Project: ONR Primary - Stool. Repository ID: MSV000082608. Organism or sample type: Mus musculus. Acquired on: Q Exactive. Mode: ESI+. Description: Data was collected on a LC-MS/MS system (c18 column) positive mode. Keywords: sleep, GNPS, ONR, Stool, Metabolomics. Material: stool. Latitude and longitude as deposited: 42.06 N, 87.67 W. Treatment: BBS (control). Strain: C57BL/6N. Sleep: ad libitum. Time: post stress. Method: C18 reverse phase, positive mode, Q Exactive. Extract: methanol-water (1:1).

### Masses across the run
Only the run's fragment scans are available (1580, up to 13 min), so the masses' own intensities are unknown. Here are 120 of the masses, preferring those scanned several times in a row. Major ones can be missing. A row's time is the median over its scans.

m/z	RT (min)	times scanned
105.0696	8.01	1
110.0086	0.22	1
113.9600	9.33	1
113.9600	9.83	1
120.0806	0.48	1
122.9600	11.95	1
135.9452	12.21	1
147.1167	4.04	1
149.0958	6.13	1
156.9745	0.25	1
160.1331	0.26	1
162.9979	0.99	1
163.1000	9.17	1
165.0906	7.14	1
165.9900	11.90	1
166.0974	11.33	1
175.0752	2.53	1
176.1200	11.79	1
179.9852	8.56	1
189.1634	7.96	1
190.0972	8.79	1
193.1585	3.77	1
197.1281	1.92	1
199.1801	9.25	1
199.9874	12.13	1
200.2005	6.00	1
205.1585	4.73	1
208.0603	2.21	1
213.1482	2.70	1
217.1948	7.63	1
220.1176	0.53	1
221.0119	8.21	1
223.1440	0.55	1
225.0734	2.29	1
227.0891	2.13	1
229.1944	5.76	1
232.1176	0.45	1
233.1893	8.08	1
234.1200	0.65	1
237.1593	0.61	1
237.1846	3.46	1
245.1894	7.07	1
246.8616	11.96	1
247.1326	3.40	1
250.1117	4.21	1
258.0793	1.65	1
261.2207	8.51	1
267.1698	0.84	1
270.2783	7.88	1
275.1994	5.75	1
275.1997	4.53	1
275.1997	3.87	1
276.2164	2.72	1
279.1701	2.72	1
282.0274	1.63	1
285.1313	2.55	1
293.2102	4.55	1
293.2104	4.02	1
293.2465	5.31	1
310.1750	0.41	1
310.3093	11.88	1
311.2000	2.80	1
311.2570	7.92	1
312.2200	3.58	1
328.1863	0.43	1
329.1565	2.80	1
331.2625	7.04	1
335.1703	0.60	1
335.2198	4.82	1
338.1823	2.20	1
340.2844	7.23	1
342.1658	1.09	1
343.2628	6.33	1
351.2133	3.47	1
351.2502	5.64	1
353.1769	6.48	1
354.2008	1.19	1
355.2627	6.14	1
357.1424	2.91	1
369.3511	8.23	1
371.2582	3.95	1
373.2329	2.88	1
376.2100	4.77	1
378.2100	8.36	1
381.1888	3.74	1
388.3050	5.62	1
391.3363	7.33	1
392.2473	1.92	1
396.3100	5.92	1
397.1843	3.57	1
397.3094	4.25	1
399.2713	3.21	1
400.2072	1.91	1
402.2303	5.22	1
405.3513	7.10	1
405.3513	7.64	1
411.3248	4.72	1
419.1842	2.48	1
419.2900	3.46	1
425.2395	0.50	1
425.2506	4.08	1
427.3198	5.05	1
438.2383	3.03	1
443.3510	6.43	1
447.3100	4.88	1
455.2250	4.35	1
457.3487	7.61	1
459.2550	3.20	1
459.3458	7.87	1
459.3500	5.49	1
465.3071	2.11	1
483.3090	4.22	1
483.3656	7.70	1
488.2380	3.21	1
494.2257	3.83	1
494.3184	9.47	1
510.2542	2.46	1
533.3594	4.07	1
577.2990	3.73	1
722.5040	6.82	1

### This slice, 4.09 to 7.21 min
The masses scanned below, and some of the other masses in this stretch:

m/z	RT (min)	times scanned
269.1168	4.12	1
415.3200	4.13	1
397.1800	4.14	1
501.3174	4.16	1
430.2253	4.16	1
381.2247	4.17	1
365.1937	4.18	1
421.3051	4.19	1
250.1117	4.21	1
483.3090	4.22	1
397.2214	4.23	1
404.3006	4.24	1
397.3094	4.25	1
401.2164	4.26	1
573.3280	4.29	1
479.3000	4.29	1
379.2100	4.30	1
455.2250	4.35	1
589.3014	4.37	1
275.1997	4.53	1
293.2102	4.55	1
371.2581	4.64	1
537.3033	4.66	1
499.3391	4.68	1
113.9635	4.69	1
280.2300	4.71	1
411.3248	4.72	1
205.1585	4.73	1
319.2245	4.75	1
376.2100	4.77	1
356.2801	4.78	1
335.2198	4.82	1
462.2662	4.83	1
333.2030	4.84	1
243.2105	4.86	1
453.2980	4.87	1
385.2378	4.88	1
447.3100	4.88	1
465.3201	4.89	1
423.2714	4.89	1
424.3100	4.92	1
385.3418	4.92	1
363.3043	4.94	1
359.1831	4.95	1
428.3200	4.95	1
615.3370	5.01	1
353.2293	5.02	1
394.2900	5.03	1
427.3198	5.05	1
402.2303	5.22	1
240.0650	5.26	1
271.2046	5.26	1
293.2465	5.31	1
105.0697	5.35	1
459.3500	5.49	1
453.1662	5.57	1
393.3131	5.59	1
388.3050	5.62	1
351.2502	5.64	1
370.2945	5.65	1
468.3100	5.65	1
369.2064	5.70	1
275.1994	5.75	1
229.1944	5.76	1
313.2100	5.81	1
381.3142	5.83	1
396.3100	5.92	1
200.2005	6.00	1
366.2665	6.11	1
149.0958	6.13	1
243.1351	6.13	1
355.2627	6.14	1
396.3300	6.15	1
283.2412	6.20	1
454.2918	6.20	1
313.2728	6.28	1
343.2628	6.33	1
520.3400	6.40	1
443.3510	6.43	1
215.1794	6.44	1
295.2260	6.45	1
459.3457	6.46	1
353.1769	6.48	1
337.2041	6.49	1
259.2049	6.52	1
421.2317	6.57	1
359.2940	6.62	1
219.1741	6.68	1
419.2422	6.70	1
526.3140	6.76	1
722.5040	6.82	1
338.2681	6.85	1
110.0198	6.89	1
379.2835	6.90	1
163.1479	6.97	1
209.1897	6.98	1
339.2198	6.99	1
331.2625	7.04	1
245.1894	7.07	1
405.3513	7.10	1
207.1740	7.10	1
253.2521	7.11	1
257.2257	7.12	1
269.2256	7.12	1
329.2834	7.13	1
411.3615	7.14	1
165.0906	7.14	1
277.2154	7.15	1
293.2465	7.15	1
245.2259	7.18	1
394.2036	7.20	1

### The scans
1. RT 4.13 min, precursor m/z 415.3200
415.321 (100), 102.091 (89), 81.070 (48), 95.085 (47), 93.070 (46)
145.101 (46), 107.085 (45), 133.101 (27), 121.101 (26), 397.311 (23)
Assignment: Neutral losses: H2O to 397.311. Small ions: 145.101 C11H13+, 133.101 C10H13+, 121.101 C9H13+, 107.085 C8H11+, 102.091 C5H12NO+, 95.085 C7H11+, 93.070 C7H9+, 81.070 C6H9+. No confident formula. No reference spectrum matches.

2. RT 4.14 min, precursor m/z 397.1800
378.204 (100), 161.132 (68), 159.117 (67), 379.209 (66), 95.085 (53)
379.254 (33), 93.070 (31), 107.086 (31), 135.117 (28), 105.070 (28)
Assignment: Small ions: 161.132 C12H17+, 159.117 C12H15+, 135.117 C10H15+, 107.086 C8H11+, 105.070 C8H9+, 95.085 C7H11+, 93.070 C7H9+. No confident formula. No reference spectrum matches.

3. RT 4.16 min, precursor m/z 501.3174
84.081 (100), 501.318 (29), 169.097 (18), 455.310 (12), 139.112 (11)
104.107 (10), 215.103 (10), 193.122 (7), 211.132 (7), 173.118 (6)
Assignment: Small ions: 173.118 C9H17O3+, 169.097 C8H13N2O2+, 139.112 C9H15O+, 104.107 C5H14NO+, 84.081 C5H10N+. Formula candidates: C25H45N2O8+, score 0.36. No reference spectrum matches.

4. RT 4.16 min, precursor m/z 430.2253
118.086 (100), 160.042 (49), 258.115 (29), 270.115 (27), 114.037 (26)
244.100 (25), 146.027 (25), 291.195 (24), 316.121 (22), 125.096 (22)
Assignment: Ion formula probably C21H36NO6S+.
Fragment ions:
  114.037 C5H8NS+
  118.086 C5H12NO2+
  125.096 C8H13O+
  146.027 C5H8NO2S+
  160.042 C6H10NO2S+
  244.100 C11H18NO3S+
  258.115 C12H20NO3S+
  270.115 C13H20NO3S+
  291.195 C18H27O3+
  316.121 C14H22NO5S+

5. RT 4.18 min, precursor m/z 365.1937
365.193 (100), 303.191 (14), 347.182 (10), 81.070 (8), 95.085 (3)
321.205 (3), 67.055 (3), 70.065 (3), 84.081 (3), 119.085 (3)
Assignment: Neutral losses: CO2 to 321.205. Small ions: 119.085 C9H11+, 95.085 C7H11+, 84.081 C5H10N+, 81.070 C6H9+, 70.065 C4H8N+, 67.055 C5H7+. No confident formula. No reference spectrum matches.

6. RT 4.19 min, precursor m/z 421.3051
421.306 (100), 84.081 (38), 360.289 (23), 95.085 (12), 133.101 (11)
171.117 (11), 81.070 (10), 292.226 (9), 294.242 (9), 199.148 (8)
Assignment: Ion formula probably C24H41N2O4+.
Fragment ions:
  81.070 C6H9+
  84.081 C5H10N+
  95.085 C7H11+
  133.101 C10H13+
  171.117 C13H15+
  199.148 C15H19+
  292.226 C18H30NO2+
  294.242 C18H32NO2+
  360.289 C23H38NO2+
  421.306 C24H41N2O4+ (precursor)

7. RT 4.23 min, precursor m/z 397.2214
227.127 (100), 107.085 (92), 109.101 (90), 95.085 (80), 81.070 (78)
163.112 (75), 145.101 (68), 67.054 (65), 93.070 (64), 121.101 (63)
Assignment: The ion is best explained as C21H33O7+.
Fragment ions:
  67.054 C5H7+
  81.070 C6H9+
  93.070 C7H9+
  95.085 C7H11+
  107.085 C8H11+
  109.101 C8H13+
  121.101 C9H13+
  145.101 C11H13+
  163.112 C11H15O+
  227.127 C12H19O4+

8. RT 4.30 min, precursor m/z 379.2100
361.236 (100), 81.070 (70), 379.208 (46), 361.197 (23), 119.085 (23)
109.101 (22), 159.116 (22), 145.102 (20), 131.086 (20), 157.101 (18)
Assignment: Small ions: 159.116 C12H15+, 157.101 C12H13+, 145.102 C11H13+, 131.086 C10H11+, 119.085 C9H11+, 109.101 C8H13+, 81.070 C6H9+. No confident formula. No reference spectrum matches.

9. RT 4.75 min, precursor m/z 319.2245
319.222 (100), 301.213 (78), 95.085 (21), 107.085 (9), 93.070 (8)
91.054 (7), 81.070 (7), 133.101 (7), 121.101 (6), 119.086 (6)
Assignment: Ion C18H32NaO3+, likely [M+Na]+ of C18H32O3; structure open. Class: Fatty Acyls.
Fragment ions:
  81.070 C6H9+
  91.054 C7H7+
  93.070 C7H9+
  95.085 C7H11+
  107.085 C8H11+
  119.086 C9H11+
  121.101 C9H13+
  133.101 C10H13+
  301.213 C18H30NaO2+
  319.222 C18H32NaO3+ (precursor)

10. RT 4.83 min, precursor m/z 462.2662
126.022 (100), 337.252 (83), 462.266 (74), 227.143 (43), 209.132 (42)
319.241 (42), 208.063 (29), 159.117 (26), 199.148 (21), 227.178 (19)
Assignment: Ion formula probably C26H40NO4S+.
Fragment ions:
  126.022 C2H8NO3S+
  159.117 C12H15+
  199.148 C15H19+
  208.063 C7H14NO4S+
  209.132 C16H17+
  227.143 C16H19O+
  227.178 C17H23+
  319.241 C24H31+
  337.252 C24H33O+
  462.266 C26H40NO4S+ (precursor)

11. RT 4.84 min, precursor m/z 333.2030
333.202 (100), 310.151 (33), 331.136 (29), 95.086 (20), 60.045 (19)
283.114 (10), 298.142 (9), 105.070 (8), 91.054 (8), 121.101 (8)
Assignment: Ion formula probably C18H30NaO4+. A better scan would help confirm this.

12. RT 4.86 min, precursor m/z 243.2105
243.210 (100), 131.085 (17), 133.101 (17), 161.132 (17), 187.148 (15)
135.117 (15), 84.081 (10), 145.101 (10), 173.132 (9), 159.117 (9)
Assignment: Neutral losses: C4H8 to 187.148. Small ions: 173.132 C13H17+, 161.132 C12H17+, 159.117 C12H15+, 145.101 C11H13+, 135.117 C10H15+, 133.101 C10H13+, 131.085 C10H11+. No confident formula. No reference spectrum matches.

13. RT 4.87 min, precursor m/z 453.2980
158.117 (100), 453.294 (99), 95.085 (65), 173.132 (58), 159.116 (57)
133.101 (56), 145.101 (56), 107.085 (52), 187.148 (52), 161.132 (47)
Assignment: Small ions: 173.132 C13H17+, 161.132 C12H17+, 159.116 C12H15+, 158.117 C8H16NO2+, 145.101 C11H13+, 133.101 C10H13+, 107.085 C8H11+, 95.085 C7H11+. Formula candidates: C24H42ClN4O2+, score 0.08. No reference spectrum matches.

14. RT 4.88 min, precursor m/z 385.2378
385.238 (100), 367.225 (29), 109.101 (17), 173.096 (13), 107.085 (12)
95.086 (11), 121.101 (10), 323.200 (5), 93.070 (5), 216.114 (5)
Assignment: Ion formula probably C24H33O4+.
Fragment ions:
  93.070 C7H9+
  95.086 C7H11+
  107.085 C8H11+
  109.101 C8H13+
  121.101 C9H13+
  173.096 C12H13O+
  216.114 C14H16O2+•
  323.200 C22H27O2+
  367.225 C24H31O3+
  385.238 C24H33O4+ (precursor)
Chance of each structure for C24H32O4 [M+H]+:
  Resibufogenin, CC12CCC(O)CC1CCC1C2CCC2(C)C(c3ccc(=O)oc3)CC3OC312 (26%)
  not listed (74%)

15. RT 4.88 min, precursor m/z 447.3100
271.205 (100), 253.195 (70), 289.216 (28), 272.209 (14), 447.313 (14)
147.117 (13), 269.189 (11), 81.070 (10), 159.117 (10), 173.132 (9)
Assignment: Ion C27H43O5+, likely [M+H]+ of C27H42O5; structure open. Class: Steroids and steroid derivatives.
Fragment ions:
  81.070 C6H9+
  147.117 C11H15+
  159.117 C12H15+
  173.132 C13H17+
  253.195 C19H25+
  269.189 C19H25O+
  271.205 C19H27O+
  289.216 C19H29O2+
  447.313 C27H43O5+ (precursor)

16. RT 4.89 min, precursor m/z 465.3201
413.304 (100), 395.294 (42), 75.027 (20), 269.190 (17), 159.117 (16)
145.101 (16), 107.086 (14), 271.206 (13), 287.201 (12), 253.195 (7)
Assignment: Ion formula C27H45O6+; adduct and structure open. A better scan would help confirm this.

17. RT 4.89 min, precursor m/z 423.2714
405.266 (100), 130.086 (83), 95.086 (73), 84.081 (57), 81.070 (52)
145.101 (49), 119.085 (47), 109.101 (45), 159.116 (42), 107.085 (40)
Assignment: Small ions: 159.116 C12H15+, 145.101 C11H13+, 130.086 C6H12NO2+, 119.085 C9H11+, 109.101 C8H13+, 107.085 C8H11+, 95.086 C7H11+, 84.081 C5H10N+, 81.070 C6H9+. No confident formula. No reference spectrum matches.

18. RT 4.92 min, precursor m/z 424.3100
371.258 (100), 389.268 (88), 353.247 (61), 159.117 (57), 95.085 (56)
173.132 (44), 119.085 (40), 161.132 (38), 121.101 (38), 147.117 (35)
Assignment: Small ions: 173.132 C13H17+, 161.132 C12H17+, 159.117 C12H15+, 147.117 C11H15+, 121.101 C9H13+, 119.085 C9H11+, 95.085 C7H11+. No confident formula. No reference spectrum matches.

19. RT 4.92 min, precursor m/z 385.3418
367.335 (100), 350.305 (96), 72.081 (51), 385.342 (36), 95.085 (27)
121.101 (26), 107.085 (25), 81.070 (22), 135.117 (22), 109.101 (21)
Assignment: Ion C22H45N2O3+, likely [M+H]+ of C22H44N2O3; structure open.
Fragment ions:
  72.081 C4H10N+
  81.070 C6H9+
  95.085 C7H11+
  107.085 C8H11+
  109.101 C8H13+
  121.101 C9H13+
  135.117 C10H15+
  350.305 C22H40NO2+
  385.342 C22H45N2O3+ (precursor)

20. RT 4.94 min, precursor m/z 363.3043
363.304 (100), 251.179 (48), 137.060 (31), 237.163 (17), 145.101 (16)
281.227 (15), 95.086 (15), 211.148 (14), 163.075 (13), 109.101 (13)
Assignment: Small ions: 145.101 C11H13+, 109.101 C8H13+, 95.086 C7H11+. No confident formula. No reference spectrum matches.

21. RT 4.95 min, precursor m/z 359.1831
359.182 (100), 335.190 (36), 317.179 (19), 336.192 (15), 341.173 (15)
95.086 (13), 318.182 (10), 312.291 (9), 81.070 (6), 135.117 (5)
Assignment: Ion C19H28NaO5+, likely [M+Na]+ of C19H28O5; structure open. A better scan would help confirm this.
Fragment ions:
  81.070 C6H9+
  95.086 C7H11+
  135.117 C10H15+
  318.182 C19H26O4+•
  341.173 C19H26NaO4+
  359.182 C19H28NaO5+ (precursor)

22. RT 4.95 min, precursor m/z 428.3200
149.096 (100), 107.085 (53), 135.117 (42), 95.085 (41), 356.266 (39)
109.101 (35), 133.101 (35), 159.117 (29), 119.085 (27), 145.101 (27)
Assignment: Small ions: 159.117 C12H15+, 149.096 C10H13O+, 145.101 C11H13+, 135.117 C10H15+, 133.101 C10H13+, 119.085 C9H11+, 109.101 C8H13+, 107.085 C8H11+, 95.085 C7H11+. Formula candidates: C24H46NO3S+, score 0.12. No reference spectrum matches.

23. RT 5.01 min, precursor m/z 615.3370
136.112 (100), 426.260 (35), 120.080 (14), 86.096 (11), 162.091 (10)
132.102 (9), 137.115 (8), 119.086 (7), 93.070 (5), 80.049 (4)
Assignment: Ion formula probably C28H53N2NaO9P+. Another ion of the same compound would help confirm this.
Fragment ions:
  80.049 C5H6N+
  86.096 C5H12N+
  93.070 C7H9+
  119.086 C9H11+
  120.080 C8H10N+
  132.102 C6H14NO2+
  136.112 C9H14N+
  162.091 C10H12NO+
  426.260 C19H41NO7P+

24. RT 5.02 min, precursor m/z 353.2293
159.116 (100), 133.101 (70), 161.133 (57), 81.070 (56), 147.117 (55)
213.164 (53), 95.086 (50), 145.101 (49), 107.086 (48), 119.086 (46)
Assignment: Ion formula probably C18H34NaO5+.
Fragment ions:
  81.070 C6H9+
  95.086 C7H11+
  107.086 C8H11+
  119.086 C9H11+
  133.101 C10H13+
  145.101 C11H13+
  147.117 C11H15+
  159.116 C12H15+
  161.133 C12H17+
  213.164 C16H21+

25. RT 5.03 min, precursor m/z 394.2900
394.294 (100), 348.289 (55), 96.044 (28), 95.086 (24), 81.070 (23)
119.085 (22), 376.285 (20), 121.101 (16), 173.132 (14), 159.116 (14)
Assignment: Small ions: 173.132 C13H17+, 159.116 C12H15+, 121.101 C9H13+, 119.085 C9H11+, 96.044 C5H6NO+, 95.086 C7H11+, 81.070 C6H9+. No confident formula. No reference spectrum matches.

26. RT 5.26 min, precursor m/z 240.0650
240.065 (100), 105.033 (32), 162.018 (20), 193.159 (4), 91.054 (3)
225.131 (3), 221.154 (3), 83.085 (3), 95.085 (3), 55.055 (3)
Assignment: Ion C14H10NO3+, likely [M+H]+ of C14H9NO3; structure open.
Fragment ions:
  105.033 C7H5O+
  240.065 C14H10NO3+ (precursor)
Chance of each structure for C14H9NO3 [M+H]+:
  6-Benzoyl-2(3H)-benzoxazolone, O=C(c1ccccc1)c1ccc2nc(O)oc2c1 (15%)
  not listed (85%)

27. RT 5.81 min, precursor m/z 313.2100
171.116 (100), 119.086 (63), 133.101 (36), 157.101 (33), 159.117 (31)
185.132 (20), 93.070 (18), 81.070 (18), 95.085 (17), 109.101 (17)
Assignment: Small ions: 133.101 C10H13+, 109.101 C8H13+, 95.085 C7H11+, 93.070 C7H9+, 81.070 C6H9+. No confident formula. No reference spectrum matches.

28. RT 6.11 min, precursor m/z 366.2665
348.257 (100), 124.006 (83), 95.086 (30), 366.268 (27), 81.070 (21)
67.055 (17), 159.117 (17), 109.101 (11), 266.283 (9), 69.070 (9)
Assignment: Ion C18H40NO4S+, likely [M+H]+ of C18H39NO4S; structure open. Class: Organic sulfonic acids and derivatives.
Fragment ions:
  67.055 C5H7+
  69.070 C5H9+
  81.070 C6H9+
  95.086 C7H11+
  109.101 C8H13+
  124.006 C2H6NO3S+
  159.117 C12H15+
  266.283 C18H36N+
  348.257 C18H38NO3S+
  366.268 C18H40NO4S+ (precursor)
Chance of each structure for C18H39NO4S [M+H]+:
  2-amino-3-hydroxy-octadecane-1-sulfonate, CCCCCCCCCCCCCCCC(O)C(N)CS(=O)(=O)O (49%)
  not listed (51%)

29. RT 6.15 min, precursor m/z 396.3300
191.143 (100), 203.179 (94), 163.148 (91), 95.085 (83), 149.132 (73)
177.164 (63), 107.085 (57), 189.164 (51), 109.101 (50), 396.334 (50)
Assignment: Ion C24H46NOS+; neutral C24H45NOS, RDBE 3; structure open.
Fragment ions:
  95.085 C7H11+
  107.085 C8H11+
  109.101 C8H13+
  149.132 C11H17+
  163.148 C12H19+
  177.164 C13H21+
  189.164 C14H21+
  191.143 C13H19O+
  203.179 C15H23+

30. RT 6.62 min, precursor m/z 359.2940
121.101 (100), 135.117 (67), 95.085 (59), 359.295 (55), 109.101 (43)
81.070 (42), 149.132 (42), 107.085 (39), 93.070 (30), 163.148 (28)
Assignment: [M+H-H2O]+ of Lithocholic acid (C24H40O3); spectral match. CC(CCC(=O)O)C1CCC2C3CCC4CC(O)CCC4(C)C3CCC12C. Compound class: Lipids and lipid-like molecules > Steroids and steroid derivatives.
Fragment ions:
  81.070 C6H9+
  93.070 C7H9+
  95.085 C7H11+
  107.085 C8H11+
  109.101 C8H13+
  121.101 C9H13+
  135.117 C10H15+
  149.132 C11H17+
  163.148 C12H19+
  359.295 C24H39O2+ (precursor)

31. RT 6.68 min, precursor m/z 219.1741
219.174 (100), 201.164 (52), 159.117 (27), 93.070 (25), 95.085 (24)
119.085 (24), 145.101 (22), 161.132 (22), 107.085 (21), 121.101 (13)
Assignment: Ion formula C15H23O+; adduct and structure open.
Fragment ions:
  93.070 C7H9+
  95.085 C7H11+
  107.085 C8H11+
  119.085 C9H11+
  121.101 C9H13+
  145.101 C11H13+
  159.117 C12H15+
  161.132 C12H17+
  201.164 C15H21+
  219.174 C15H23O+ (precursor)

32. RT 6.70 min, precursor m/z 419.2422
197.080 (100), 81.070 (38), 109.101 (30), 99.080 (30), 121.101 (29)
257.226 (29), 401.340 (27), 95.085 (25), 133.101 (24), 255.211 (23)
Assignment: Ion formula C24H35O6+; adduct and structure open.
Fragment ions:
  81.070 C6H9+
  95.085 C7H11+
  99.080 C6H11O+
  109.101 C8H13+
  121.101 C9H13+
  133.101 C10H13+
  197.080 C10H13O4+
  255.211 C19H27+
  257.226 C19H29+

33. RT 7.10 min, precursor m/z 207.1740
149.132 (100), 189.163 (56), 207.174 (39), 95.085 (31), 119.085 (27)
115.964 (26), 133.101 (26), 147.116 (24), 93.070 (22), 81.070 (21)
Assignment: Ion formula C14H23O+; adduct and structure open.
Fragment ions:
  81.070 C6H9+
  93.070 C7H9+
  95.085 C7H11+
  119.085 C9H11+
  133.101 C10H13+
  147.116 C11H15+
  149.132 C11H17+
  189.163 C14H21+
  207.174 C14H23O+ (precursor)
Chance of each structure for C14H22O [M+H]+:
  alpha-Irone, CC(=O)C=CC1C(C)=CCC(C)C1(C)C (10%)
  not listed (90%)

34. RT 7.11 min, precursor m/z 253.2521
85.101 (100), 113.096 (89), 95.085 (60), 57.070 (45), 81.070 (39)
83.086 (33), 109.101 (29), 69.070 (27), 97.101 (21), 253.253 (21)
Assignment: Ion formula C17H33O+; adduct and structure open.
Fragment ions:
  57.070 C4H9+
  69.070 C5H9+
  81.070 C6H9+
  83.086 C6H11+
  85.101 C6H13+
  95.085 C7H11+
  97.101 C7H13+
  109.101 C8H13+
  113.096 C7H13O+
  253.253 C17H33O+ (precursor)

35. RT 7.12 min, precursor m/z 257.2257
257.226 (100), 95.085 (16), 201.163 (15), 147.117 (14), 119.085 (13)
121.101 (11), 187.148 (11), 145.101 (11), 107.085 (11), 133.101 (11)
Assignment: Ion formula C19H29+; adduct and structure open.
Fragment ions:
  95.085 C7H11+
  107.085 C8H11+
  119.085 C9H11+
  121.101 C9H13+
  133.101 C10H13+
  145.101 C11H13+
  147.117 C11H15+
  187.148 C14H19+
  201.163 C15H21+
  257.226 C19H29+ (precursor)

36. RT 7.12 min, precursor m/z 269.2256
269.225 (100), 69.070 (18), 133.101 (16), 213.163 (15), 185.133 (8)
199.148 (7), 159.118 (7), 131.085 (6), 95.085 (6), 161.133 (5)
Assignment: Ion formula C20H29+; adduct and structure open.
Fragment ions:
  69.070 C5H9+
  95.085 C7H11+
  131.085 C10H11+
  133.101 C10H13+
  159.118 C12H15+
  161.133 C12H17+
  185.133 C14H17+
  199.148 C15H19+
  213.163 C16H21+
  269.225 C20H29+ (precursor)

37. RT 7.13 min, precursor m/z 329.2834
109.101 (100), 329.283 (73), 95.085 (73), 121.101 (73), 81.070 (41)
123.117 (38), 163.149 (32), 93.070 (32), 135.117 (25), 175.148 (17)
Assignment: Ion formula C23H37O+; adduct and structure open.
Fragment ions:
  81.070 C6H9+
  93.070 C7H9+
  95.085 C7H11+
  109.101 C8H13+
  121.101 C9H13+
  123.117 C9H15+
  135.117 C10H15+
  163.149 C12H19+
  175.148 C13H19+
  329.283 C23H37O+ (precursor)

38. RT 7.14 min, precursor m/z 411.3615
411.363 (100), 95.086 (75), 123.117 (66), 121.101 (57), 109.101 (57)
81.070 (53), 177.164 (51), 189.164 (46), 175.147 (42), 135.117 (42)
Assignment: Ion formula C29H47O+; adduct and structure open. Class: Prenol lipids.
Fragment ions:
  81.070 C6H9+
  95.086 C7H11+
  109.101 C8H13+
  121.101 C9H13+
  123.117 C9H15+
  135.117 C10H15+
  175.147 C13H19+
  177.164 C13H21+
  189.164 C14H21+
  411.363 C29H47O+ (precursor)

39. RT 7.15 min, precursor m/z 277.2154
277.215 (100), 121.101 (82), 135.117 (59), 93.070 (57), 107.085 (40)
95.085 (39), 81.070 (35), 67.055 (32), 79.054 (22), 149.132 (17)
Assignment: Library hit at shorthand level: FA 18:3;O | C18H30O3 | [M+H-H2O]+. Only the carbons, unsaturation and extra oxygens of the chain are known. Belongs to fatty acid.
Fragment ions:
  67.055 C5H7+
  79.054 C6H7+
  81.070 C6H9+
  93.070 C7H9+
  95.085 C7H11+
  107.085 C8H11+
  121.101 C9H13+
  135.117 C10H15+
  149.132 C11H17+
  277.215 C18H29O2+ (precursor)

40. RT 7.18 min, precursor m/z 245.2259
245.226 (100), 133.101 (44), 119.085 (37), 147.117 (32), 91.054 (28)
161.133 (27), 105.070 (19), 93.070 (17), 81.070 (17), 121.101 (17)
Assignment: Ion formula C18H29+; adduct and structure open.
Fragment ions:
  81.070 C6H9+
  91.054 C7H7+
  93.070 C7H9+
  105.070 C8H9+
  119.085 C9H11+
  121.101 C9H13+
  133.101 C10H13+
  147.117 C11H15+
  161.133 C12H17+
  245.226 C18H29+ (precursor)

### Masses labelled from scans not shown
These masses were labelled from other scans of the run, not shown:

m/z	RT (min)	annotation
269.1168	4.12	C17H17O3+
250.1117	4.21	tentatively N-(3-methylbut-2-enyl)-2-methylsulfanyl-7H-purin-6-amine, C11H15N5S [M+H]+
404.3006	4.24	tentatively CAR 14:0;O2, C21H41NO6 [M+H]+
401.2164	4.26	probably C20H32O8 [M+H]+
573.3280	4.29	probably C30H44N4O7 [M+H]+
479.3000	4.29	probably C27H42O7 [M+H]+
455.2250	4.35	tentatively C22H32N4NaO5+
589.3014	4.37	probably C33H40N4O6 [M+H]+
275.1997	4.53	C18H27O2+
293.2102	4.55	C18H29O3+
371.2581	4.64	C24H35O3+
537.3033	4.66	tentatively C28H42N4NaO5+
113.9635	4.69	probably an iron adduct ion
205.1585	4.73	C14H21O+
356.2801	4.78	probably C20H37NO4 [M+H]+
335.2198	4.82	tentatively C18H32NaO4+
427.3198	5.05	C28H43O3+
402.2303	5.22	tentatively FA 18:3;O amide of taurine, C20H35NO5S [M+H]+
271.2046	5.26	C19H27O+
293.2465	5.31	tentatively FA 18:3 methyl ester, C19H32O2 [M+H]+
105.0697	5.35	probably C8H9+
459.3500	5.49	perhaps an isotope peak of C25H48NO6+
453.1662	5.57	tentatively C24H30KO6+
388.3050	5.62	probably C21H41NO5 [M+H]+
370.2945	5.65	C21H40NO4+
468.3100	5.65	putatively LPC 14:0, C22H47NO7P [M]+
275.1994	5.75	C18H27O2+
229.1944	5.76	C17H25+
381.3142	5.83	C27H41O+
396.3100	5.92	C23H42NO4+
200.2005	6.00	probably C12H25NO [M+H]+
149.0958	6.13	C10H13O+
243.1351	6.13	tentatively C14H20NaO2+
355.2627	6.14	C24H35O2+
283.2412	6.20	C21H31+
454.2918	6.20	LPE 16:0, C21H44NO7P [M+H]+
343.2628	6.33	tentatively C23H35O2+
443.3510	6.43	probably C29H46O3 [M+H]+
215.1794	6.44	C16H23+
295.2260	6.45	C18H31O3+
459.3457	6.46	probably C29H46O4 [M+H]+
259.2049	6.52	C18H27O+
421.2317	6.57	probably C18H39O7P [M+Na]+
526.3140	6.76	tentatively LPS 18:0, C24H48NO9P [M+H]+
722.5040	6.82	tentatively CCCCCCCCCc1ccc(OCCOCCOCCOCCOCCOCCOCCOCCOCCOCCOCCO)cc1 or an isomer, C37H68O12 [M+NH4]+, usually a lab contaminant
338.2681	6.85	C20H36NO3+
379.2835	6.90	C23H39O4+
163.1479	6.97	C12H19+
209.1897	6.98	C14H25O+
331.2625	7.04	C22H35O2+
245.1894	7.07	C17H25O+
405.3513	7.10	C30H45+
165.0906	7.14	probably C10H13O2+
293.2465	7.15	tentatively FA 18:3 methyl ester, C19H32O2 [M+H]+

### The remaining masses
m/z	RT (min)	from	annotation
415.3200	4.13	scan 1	not assigned
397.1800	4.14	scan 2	not assigned
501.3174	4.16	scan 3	not assigned
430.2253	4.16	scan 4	tentatively C21H36NO6S+
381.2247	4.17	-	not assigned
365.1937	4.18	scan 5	not assigned
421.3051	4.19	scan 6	tentatively C24H41N2O4+
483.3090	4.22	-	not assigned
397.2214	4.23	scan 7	C21H33O7+
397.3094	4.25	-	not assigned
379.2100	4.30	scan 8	not assigned
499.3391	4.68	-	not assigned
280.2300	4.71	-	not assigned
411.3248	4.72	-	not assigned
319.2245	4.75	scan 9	probably C18H32O3 [M+Na]+
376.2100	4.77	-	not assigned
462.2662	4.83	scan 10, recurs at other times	tentatively C26H40NO4S+ (perhaps background, or a peak's tail)
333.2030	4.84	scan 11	tentatively C18H30NaO4+
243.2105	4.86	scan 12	not assigned
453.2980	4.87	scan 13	not assigned
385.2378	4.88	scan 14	tentatively C24H33O4+
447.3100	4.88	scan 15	probably C27H42O5 [M+H]+
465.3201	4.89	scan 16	probably C27H45O6+
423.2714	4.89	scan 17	not assigned
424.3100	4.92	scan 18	not assigned
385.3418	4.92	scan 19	probably C22H44N2O3 [M+H]+
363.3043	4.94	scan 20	not assigned
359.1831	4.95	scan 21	probably C19H28O5 [M+Na]+
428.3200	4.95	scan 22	not assigned
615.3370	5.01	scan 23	tentatively C28H53N2NaO9P+
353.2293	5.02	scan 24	tentatively C18H34NaO5+
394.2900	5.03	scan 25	not assigned
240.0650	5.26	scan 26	probably C14H9NO3 [M+H]+
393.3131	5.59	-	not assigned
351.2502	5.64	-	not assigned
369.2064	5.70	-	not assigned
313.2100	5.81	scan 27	not assigned
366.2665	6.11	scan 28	probably C18H39NO4S [M+H]+
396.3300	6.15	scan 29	C24H46NOS+
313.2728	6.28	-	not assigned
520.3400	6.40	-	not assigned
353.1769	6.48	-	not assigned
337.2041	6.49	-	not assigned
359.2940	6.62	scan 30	putatively Lithocholic acid, C24H40O3 [M+H-H2O]+
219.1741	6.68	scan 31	C15H23O+
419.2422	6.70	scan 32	C24H35O6+
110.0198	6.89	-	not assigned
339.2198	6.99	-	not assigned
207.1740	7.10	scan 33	C14H23O+
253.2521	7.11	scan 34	C17H33O+
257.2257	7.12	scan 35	C19H29+
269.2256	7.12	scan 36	C20H29+
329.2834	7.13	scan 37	C23H37O+
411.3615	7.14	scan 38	C29H47O+
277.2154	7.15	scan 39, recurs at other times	putatively FA 18:3;O, C18H30O3 [M+H-H2O]+ (perhaps background, or a peak's tail)
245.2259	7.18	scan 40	C18H29+
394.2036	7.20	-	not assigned